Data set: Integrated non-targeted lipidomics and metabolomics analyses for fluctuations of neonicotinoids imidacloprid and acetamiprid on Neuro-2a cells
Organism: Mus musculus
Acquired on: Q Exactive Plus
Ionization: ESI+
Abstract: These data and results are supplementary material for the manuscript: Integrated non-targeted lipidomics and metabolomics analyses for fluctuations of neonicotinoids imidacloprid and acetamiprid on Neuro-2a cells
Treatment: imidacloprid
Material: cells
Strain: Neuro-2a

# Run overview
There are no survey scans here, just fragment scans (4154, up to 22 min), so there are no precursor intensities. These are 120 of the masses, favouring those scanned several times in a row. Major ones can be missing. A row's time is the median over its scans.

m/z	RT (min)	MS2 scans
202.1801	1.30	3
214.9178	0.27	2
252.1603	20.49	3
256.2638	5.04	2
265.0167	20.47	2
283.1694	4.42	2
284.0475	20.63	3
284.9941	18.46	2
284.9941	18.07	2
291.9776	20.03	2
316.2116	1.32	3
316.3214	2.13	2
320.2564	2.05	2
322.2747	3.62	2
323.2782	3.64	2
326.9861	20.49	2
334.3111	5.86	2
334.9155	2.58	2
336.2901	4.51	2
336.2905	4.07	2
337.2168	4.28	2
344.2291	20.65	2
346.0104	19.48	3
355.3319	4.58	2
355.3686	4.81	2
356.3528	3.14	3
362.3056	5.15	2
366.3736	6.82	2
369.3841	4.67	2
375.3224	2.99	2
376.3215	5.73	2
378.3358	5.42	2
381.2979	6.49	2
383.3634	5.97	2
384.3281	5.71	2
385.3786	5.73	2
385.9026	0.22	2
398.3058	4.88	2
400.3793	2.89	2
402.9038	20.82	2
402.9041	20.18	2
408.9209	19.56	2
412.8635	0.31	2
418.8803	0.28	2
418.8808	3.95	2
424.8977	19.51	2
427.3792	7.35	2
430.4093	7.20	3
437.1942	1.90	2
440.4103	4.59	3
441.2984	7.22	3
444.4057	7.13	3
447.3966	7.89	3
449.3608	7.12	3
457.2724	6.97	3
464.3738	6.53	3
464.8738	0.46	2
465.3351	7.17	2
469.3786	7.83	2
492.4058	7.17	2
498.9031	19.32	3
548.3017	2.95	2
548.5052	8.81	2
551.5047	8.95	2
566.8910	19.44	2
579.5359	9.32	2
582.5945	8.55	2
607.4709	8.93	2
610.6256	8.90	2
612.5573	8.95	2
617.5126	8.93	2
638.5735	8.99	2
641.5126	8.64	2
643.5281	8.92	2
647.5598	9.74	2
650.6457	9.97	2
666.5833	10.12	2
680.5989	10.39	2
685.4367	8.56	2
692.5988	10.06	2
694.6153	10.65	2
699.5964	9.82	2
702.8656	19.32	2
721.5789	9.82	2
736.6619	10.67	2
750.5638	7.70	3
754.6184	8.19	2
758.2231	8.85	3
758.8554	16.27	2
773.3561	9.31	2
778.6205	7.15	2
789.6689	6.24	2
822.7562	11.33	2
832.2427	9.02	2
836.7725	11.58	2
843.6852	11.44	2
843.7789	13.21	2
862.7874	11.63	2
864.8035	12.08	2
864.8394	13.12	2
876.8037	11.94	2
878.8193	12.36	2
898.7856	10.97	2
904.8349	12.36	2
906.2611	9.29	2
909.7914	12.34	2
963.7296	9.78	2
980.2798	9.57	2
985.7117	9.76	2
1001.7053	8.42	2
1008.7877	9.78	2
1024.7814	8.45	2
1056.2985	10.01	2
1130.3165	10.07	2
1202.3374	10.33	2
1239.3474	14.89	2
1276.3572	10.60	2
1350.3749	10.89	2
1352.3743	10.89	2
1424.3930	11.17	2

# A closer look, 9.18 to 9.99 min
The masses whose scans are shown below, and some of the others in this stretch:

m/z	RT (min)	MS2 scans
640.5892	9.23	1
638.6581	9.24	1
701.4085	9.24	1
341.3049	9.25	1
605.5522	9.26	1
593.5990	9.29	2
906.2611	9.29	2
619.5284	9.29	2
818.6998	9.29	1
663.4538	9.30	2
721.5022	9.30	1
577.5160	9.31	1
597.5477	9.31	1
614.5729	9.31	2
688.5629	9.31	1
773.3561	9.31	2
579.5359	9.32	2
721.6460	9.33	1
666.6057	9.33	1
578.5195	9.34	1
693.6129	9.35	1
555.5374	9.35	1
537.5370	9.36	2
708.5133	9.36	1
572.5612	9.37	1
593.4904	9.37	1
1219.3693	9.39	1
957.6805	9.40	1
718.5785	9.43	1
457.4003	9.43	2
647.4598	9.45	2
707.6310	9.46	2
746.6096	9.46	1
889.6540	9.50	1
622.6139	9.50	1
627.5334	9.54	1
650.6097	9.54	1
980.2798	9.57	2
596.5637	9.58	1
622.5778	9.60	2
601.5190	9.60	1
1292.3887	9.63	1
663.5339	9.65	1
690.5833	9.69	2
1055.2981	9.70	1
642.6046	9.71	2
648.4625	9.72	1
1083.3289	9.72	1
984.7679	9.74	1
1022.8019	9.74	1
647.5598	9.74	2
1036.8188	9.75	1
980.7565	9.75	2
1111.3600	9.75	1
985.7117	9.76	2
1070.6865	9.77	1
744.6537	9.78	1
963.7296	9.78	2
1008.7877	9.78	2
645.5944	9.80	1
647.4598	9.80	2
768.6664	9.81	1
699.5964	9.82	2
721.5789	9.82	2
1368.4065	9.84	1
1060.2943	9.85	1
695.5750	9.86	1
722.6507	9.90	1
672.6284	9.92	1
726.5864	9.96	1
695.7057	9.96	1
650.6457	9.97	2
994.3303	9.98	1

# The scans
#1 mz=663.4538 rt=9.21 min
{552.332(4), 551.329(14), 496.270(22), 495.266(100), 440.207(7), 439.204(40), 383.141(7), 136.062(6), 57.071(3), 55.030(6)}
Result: Likely Tris(2,4-di-tert-butylphenyl)phosphate, CC(C)(C)c1ccc(OP(=O)(Oc2ccc(C(C)(C)C)cc2C(C)(C)C)Oc2ccc(C(C)(C)C)cc2C(C)(C)C)c(C(C)(C)C)c1 (C42H63O4P, [M+H]+). Estimated probability 0.81. Class: Organic phosphoric acids and derivatives.
Fragment ions:
- 383.141 = C22H24O4P+
- 439.204 = C26H32O4P+
- 495.266 = C30H40O4P+
- 551.329 = C34H48O4P+
Candidates for C42H63O4P [M+H]+, with the chance of each:
- Tris(2,4-di-tert-butylphenyl)phosphate, CC(C)(C)c1ccc(OP(=O)(Oc2ccc(C(C)(C)C)cc2C(C)(C)C)Oc2ccc(C(C)(C)C)cc2C(C)(C)C)c(C(C)(C)C)c1 (0.81)
- something else (0.19)

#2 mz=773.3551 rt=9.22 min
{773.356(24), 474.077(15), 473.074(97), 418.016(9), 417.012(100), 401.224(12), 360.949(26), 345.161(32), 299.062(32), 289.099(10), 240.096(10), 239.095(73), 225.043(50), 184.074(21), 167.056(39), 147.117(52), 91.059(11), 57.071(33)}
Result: Low-mass fragments fit 147.117 C11H15+, 57.071 C4H9+. No formula scored well. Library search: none.

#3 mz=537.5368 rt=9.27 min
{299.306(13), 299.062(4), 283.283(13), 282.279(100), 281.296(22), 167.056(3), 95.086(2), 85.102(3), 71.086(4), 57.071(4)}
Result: [M+H]+ of C34H68N2O2; a weak lead is N-[2-(hexadecanoylamino)ethyl]hexadecanamide, CCCCCCCCCCCCCCCC(=O)NCCNC(=O)CCCCCCCCCCCCCCC or something close to it. Estimated probability 0.66. Class: Fatty Acyls.
Fragment ions:
- 57.071 = C4H9+
- 71.086 = C5H11+
- 281.296 = C18H37N2+
- 282.279 = C18H36NO+
- 299.306 = C18H39N2O+

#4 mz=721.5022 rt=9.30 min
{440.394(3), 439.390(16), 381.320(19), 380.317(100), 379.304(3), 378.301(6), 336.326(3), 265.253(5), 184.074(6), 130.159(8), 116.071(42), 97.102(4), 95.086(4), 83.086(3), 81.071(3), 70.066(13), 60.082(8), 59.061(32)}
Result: Low-mass fragments fit 130.159 C8H20N+, 116.071 C5H10NO2+, 70.066 C4H8N+, 60.082 C3H10N+, 59.061 C2H7N2+. No formula scored well. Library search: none.

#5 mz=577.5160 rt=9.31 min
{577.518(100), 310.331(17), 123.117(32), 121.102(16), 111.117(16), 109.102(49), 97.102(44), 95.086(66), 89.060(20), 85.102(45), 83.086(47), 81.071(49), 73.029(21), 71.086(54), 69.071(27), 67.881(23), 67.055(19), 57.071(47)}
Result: Tentative composition C35H70NaO4+.
Fragment ions:
- 57.071 = C4H9+
- 67.055 = C5H7+
- 69.071 = C5H9+
- 71.086 = C5H11+
- 73.029 = C3H5O2+
- 81.071 = C6H9+
- 83.086 = C6H11+
- 85.102 = C6H13+
- 95.086 = C7H11+
- 97.102 = C7H13+
- 109.102 = C8H13+
- 111.117 = C8H15+
- 121.102 = C9H13+
- 577.518 = C35H70NaO4+ (precursor)

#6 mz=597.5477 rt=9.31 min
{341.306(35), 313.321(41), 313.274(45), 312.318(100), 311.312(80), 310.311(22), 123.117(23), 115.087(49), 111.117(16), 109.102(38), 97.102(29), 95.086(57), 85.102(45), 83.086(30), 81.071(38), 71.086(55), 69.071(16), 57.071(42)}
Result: Low-mass fragments fit 115.087 C5H11N2O+, 111.117 C8H15+, 109.102 C8H13+, 97.102 C7H13+, 95.086 C7H11+, 85.102 C6H13+, 83.086 C6H11+, 81.071 C6H9+, 71.086 C5H11+, 69.071 C5H9+, 57.071 C4H9+. No formula scored well. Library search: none.

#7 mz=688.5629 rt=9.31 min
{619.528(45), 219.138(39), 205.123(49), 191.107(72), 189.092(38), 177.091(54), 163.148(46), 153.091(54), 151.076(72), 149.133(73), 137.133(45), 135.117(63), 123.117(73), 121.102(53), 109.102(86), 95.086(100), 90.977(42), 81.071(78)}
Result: Candidate ion formulas, none certain: C39H79NO6P+ 0.62; C41H74N3O5+ 0.13. Assuming C39H79NO6P+: peaks explained: 219.138 C14H19O2+, 205.123 C13H17O2+, 191.107 C12H15O2+, 189.092 C12H13O2+, 177.091 C11H13O2+, 163.148 C12H19+, 153.091 C9H13O2+, 151.076 C9H11O2+, 149.133 C11H17+, 137.133 C10H17+, 135.117 C10H15+, 121.102 C9H13+, 109.102 C8H13+, 95.086 C7H11+, 81.071 C6H9+. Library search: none.

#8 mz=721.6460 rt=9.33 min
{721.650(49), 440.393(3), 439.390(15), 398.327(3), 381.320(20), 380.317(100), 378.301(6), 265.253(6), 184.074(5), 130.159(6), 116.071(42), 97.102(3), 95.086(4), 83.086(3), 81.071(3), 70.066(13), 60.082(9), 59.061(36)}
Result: Low-mass fragments fit 130.159 C8H20N+, 116.071 C5H10NO2+, 70.066 C4H8N+, 60.082 C3H10N+, 59.061 C2H7N2+. Candidate ion formulas, none certain: C44H85N2O5+ 0.31. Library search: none.

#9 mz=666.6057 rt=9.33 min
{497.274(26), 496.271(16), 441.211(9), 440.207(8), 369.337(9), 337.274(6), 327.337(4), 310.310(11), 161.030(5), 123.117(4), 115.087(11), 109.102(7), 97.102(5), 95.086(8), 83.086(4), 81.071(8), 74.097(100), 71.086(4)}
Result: The ion is C41H80NO5+. Estimated probability 0.93.
Fragment ions:
- 71.086 = C5H11+
- 81.071 = C6H9+
- 83.086 = C6H11+
- 95.086 = C7H11+
- 97.102 = C7H13+
- 109.102 = C8H13+
- 337.274 = C21H37O3+
- 369.337 = C23H45O3+

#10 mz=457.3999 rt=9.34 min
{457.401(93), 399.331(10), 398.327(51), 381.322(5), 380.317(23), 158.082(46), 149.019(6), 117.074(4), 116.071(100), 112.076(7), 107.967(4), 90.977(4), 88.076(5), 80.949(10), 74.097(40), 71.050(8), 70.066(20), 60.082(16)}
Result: Precursor loses C3H9N to 398.327. Candidate ion formulas, none certain: C26H53N2O4+ 0.54. The first would be C26H52N2O4 as [M+H]+. Assuming C26H53N2O4+: peaks explained: 398.327 C23H44NO4+, 380.317 C23H42NO3+, 158.082 C7H12NO3+, 116.071 C5H10NO2+, 112.076 C6H10NO+, 88.076 C4H10NO+, 74.097 C4H12N+, 71.050 C4H7O+, 70.066 C4H8N+, 60.082 C3H10N+. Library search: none.

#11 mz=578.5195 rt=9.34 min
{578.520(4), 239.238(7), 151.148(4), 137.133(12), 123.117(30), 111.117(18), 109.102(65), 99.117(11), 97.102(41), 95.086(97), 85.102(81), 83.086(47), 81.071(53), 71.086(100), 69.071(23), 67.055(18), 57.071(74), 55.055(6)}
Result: Tentative composition C35H70NaO4+. The selected precursor is its M+1 isotope peak. Estimated probability 0.74.

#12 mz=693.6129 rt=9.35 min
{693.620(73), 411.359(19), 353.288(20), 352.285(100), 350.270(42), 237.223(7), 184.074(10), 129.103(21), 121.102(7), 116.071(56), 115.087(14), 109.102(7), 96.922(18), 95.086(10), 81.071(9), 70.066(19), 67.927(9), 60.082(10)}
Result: Low-mass fragments fit 121.102 C9H13+, 116.071 C5H10NO2+, 115.087 C5H11N2O+, 109.102 C8H13+, 95.086 C7H11+, 81.071 C6H9+, 70.066 C4H8N+, 60.082 C3H10N+. Commonly read as 70.066 (proline immonium), though other structures fit. Candidate ion formulas, none certain: C42H81N2O5+ 0.18. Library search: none.

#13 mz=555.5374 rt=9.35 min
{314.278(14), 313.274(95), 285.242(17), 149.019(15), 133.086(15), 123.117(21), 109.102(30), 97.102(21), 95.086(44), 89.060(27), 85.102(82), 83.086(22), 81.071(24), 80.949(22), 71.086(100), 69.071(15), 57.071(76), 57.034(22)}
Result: Tentative composition C35H71O4+. Another ion of the same compound would help confirm this. Estimated probability 0.72.
Fragment ions:
- 57.034 = C3H5O+
- 57.071 = C4H9+
- 69.071 = C5H9+
- 71.086 = C5H11+
- 81.071 = C6H9+
- 83.086 = C6H11+
- 85.102 = C6H13+
- 95.086 = C7H11+
- 97.102 = C7H13+
- 109.102 = C8H13+
- 313.274 = C19H37O3+

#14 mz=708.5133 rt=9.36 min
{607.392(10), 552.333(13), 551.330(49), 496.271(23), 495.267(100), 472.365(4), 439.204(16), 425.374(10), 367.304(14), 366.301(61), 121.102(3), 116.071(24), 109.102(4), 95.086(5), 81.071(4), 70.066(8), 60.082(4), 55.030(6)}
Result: Low-mass fragments fit 116.071 C5H10NO2+, 95.086 C7H11+, 70.066 C4H8N+, 55.030 C2H3N2+. No formula scored well. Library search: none.

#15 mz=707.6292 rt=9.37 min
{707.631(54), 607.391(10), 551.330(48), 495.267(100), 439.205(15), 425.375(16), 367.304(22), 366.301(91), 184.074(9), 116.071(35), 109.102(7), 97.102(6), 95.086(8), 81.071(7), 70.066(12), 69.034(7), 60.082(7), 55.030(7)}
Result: Tentative composition C43H83N2O5+. Another ion of the same compound would help confirm this.

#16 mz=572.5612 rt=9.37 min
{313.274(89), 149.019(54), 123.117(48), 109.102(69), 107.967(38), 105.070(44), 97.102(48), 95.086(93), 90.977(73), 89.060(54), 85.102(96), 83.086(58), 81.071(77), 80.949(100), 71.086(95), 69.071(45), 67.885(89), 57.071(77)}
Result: Tentative composition C35H74NO4+. Another ion of the same compound would help confirm this. Estimated probability 0.75.
Fragment ions:
- 57.071 = C4H9+
- 69.071 = C5H9+
- 71.086 = C5H11+
- 81.071 = C6H9+
- 83.086 = C6H11+
- 85.102 = C6H13+
- 95.086 = C7H11+
- 97.102 = C7H13+
- 105.070 = C8H9+
- 109.102 = C8H13+
- 313.274 = C19H37O3+

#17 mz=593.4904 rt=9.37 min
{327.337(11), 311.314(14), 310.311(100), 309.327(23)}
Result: Candidate ion formulas, none certain: C35H65N2O5+ 0.66. Assuming C35H65N2O5+: assigned product ions: 327.337 C20H43N2O+, 310.311 C20H40NO+, 309.327 C20H41N2+. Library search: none.

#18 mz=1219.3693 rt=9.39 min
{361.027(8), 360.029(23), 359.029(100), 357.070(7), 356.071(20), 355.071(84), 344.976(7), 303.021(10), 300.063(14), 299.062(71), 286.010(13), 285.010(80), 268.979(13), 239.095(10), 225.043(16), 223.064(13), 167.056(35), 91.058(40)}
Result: Likely siloxane background ion. Estimated probability 0.95.

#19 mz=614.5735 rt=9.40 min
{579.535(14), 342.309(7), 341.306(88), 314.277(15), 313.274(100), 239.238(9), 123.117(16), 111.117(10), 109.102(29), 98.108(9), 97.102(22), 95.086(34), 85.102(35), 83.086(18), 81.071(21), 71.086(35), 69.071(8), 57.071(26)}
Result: The fragments point to diacylglycerol: DG 16:0_18:0, C37H72O5, [M+NH4]+. The spectrum gives chain length, not branching or attachment site.
Fragment ions:
- 57.071 = C4H9+
- 69.071 = C5H9+
- 71.086 = C5H11+
- 81.071 = C6H9+
- 83.086 = C6H11+
- 85.102 = C6H13+
- 95.086 = C7H11+
- 97.102 = C7H13+
- 109.102 = C8H13+
- 111.117 = C8H15+
- 239.238 = C16H31O+
- 313.274 = C19H37O3+
- 341.306 = C21H41O3+
- 579.535 = C37H71O4+

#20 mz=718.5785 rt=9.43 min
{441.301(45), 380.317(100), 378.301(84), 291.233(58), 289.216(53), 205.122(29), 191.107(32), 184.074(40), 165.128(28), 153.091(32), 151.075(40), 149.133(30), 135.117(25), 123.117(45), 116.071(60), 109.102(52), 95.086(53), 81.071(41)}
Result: Low-mass fragments fit 165.128 C11H17O+, 149.133 C11H17+, 135.117 C10H15+, 116.071 C5H10NO2+, 109.102 C8H13+, 95.086 C7H11+, 81.071 C6H9+. Candidate ion formulas, none certain: C47H76NO4+ 0.29; C40H81NO7P+ 0.17. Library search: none.

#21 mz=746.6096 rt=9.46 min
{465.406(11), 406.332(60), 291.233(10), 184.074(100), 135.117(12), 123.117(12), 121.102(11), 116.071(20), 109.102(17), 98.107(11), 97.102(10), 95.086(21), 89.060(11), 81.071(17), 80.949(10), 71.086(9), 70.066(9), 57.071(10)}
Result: Level 3: PC O-34:1 | C42H84NO7P | [M+H]+. Sum composition; the individual chains are not resolved.
Fragment ions:
- 57.071 = C4H9+
- 70.066 = C4H8N+
- 71.086 = C5H11+
- 81.071 = C6H9+
- 95.086 = C7H11+
- 97.102 = C7H13+
- 109.102 = C8H13+
- 116.071 = C5H10NO2+
- 121.102 = C9H13+
- 135.117 = C10H15+
- 184.074 = C5H15NO4P+
- 291.233 = C19H31O2+
- 406.332 = C25H44NO3+

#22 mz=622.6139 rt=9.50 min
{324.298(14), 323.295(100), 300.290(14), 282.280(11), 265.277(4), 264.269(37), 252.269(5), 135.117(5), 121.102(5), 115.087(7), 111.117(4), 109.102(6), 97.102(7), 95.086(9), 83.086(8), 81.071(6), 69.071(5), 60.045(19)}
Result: Lipid: Cer 18:1;O2/22:0 (C40H79NO3, [M+H]+). Double-bond positions are not determined.
Fragment ions:
- 60.045 = C2H6NO+
- 69.071 = C5H9+
- 81.071 = C6H9+
- 83.086 = C6H11+
- 95.086 = C7H11+
- 97.102 = C7H13+
- 109.102 = C8H13+
- 111.117 = C8H15+
- 121.102 = C9H13+
- 135.117 = C10H15+
- 252.269 = C17H34N+
- 264.269 = C18H34N+
- 282.280 = C18H36NO+
- 300.290 = C18H38NO2+
- 323.295 = C21H39O2+

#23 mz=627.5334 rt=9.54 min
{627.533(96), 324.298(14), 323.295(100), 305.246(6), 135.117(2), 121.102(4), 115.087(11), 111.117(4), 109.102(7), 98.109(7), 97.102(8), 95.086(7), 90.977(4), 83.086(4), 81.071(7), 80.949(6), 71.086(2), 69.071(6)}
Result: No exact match. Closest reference: DG 36:2 ([M+Na]+ 643.5272), shifted by -15.9949 (-O). Ion C39H72NaO4+, neutral C39H72O4. The scaffold is a hypothesis.
Fragment ions:
- 69.071 = C5H9+
- 71.086 = C5H11+
- 81.071 = C6H9+
- 83.086 = C6H11+
- 95.086 = C7H11+
- 97.102 = C7H13+
- 109.102 = C8H13+
- 111.117 = C8H15+
- 121.102 = C9H13+
- 135.117 = C10H15+
- 305.246 = C18H34NaO2+
- 627.533 = C39H72NaO4+ (precursor)

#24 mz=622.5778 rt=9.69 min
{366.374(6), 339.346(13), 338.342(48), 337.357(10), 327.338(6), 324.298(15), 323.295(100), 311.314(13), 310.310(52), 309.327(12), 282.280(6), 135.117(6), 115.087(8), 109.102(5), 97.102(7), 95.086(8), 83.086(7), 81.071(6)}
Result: Appears at about the same time as scan 23, and the two masses fit one molecule, C39H72O4, as [M+Na]+ there and [M+NH4]+ here. The ion is then C39H76NO4+.
Fragment ions:
- 81.071 = C6H9+
- 83.086 = C6H11+
- 95.086 = C7H11+
- 97.102 = C7H13+
- 109.102 = C8H13+
- 135.117 = C10H15+
- 282.280 = C18H36NO+
- 310.310 = C20H40NO+
- 323.295 = C21H39O2+
- 338.342 = C22H44NO+
- 366.374 = C24H48NO+

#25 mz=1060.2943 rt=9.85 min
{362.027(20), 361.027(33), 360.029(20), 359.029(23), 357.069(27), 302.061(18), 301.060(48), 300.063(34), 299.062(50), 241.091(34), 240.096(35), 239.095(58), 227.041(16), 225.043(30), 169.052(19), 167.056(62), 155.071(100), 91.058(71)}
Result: No formula scored well. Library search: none.

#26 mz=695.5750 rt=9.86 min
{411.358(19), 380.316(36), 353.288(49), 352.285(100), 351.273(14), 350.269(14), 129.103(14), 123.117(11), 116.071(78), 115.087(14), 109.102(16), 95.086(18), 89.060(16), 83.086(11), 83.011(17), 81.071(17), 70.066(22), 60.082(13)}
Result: Low-mass fragments fit 116.071 C5H10NO2+, 115.087 C5H11N2O+, 109.102 C8H13+, 95.086 C7H11+, 89.060 C4H9O2+, 83.086 C6H11+, 81.071 C6H9+, 70.066 C4H8N+, 60.082 C3H10N+. Commonly read as 89.060 (polyethylene glycol unit), 70.066 (proline immonium), though other structures fit. No formula scored well. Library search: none.

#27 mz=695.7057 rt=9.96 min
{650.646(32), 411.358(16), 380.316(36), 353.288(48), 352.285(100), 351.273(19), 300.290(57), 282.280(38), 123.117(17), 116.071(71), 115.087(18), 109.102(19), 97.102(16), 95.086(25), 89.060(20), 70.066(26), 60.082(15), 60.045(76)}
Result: Low-mass fragments fit 116.071 C5H10NO2+, 115.087 C5H11N2O+, 109.102 C8H13+, 97.102 C7H13+, 95.086 C7H11+, 89.060 C4H9O2+, 70.066 C4H8N+, 60.082 C3H10N+, 60.045 C2H6NO+. Commonly read as 89.060 (polyethylene glycol unit), 70.066 (proline immonium), though other structures fit. No formula scored well. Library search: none.

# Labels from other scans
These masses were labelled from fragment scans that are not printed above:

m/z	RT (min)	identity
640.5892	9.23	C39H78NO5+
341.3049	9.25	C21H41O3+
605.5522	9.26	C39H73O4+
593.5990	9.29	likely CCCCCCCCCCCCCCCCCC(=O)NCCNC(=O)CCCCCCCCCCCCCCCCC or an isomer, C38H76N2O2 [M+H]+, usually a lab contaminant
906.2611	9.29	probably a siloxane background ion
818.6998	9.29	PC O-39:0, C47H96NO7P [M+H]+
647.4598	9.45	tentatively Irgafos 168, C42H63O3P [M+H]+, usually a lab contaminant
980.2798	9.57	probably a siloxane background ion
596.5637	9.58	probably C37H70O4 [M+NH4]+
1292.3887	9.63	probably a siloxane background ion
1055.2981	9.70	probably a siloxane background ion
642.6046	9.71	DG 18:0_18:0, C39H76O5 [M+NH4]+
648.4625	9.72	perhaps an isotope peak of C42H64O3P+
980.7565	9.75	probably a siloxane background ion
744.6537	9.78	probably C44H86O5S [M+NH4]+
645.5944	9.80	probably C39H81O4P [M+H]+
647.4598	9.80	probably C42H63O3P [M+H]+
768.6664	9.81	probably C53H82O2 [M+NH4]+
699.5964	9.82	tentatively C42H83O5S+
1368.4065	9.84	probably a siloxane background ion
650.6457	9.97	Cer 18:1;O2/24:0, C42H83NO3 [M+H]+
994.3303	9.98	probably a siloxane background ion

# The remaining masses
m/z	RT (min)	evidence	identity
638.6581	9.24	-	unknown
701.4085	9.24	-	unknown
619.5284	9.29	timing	probably [M+Na]+ of the molecule that gives 614.5729 (DG 16:0_18:0)
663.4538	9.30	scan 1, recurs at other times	likely Tris(2,4-di-tert-butylphenyl)phosphate, C42H63O4P [M+H]+, usually a lab contaminant (perhaps background, or a peak's tail)
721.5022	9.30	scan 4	unknown
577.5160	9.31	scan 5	tentatively C35H70NaO4+
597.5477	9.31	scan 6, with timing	probably [M+H]+ of the molecule that gives 614.5729 (DG 16:0_18:0)
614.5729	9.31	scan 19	DG 16:0_18:0, C37H72O5 [M+NH4]+
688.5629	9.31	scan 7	unknown
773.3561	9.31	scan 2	unknown
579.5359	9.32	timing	probably [M+H-H2O]+ of the molecule that gives 614.5729 (DG 16:0_18:0)
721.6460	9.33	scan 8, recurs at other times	unknown (perhaps background, or a peak's tail)
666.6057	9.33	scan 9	C41H80NO5+
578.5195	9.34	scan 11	perhaps an isotope peak of C35H70NaO4+
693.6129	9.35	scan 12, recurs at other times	unknown (perhaps background, or a peak's tail)
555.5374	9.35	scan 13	tentatively C35H71O4+
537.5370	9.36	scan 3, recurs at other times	tentatively N-[2-(hexadecanoylamino)ethyl]hexadecanamide or an isomer, C34H68N2O2 [M+H]+, usually a lab contaminant (perhaps background, or a peak's tail)
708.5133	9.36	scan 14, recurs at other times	unknown (perhaps background, or a peak's tail)
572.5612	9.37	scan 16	tentatively C35H74NO4+
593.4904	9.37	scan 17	unknown
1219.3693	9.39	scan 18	probably a siloxane background ion
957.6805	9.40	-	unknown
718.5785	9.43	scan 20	unknown
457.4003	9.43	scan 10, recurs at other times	unknown (perhaps background, or a peak's tail)
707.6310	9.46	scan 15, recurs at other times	tentatively C43H83N2O5+ (perhaps background, or a peak's tail)
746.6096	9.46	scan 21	PC O-34:1, C42H84NO7P [M+H]+
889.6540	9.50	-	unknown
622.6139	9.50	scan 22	Cer 18:1;O2/22:0, C40H79NO3 [M+H]+
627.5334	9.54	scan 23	probably C39H72O4 [M+Na]+
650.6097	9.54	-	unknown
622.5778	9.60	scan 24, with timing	probably [M+NH4]+ of the molecule that gives 627.5334 (C39H72O4)
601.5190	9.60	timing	probably [M+Na]+ of the molecule that gives 596.5637 (C37H70O4)
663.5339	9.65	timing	probably [M+K]+ of the molecule that gives 642.6046 (DG 18:0_18:0)
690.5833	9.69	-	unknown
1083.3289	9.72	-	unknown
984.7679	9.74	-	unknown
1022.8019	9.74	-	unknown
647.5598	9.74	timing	probably [M+Na]+ of the molecule that gives 642.6046 (DG 18:0_18:0)
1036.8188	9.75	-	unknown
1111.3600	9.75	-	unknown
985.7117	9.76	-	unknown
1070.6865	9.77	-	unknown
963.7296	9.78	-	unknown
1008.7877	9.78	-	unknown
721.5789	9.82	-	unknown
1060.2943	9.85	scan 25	unknown
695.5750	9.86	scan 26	unknown
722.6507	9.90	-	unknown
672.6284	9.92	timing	probably [M+Na]+ of the molecule that gives 650.6457 (Cer 18:1;O2/24:0)
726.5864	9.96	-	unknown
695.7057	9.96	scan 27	unknown

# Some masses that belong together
- At 9.31 min, 4 masses probably come from one molecule, DG 16:0_18:0 (C37H72O5): 614.5729 [M+NH4]+, 597.5477 [M+H]+, 619.5284 [M+Na]+ and 579.5359 [M+H-H2O]+.
- At 9.54 min, 2 masses probably come from one molecule, C39H72O4: 627.5334 [M+Na]+ and 622.5778 [M+NH4]+.
- At 9.58 min, 2 masses probably come from one molecule, C37H70O4: 596.5637 [M+NH4]+ and 601.5190 [M+Na]+.
- At 9.71 min, 3 masses probably come from one molecule, DG 18:0_18:0 (C39H76O5): 642.6046 [M+NH4]+, 647.5598 [M+Na]+ and 663.5339 [M+K]+.
- At 9.97 min, 2 masses probably come from one molecule, Cer 18:1;O2/24:0 (C42H83NO3): 650.6457 [M+H]+ and 672.6284 [M+Na]+.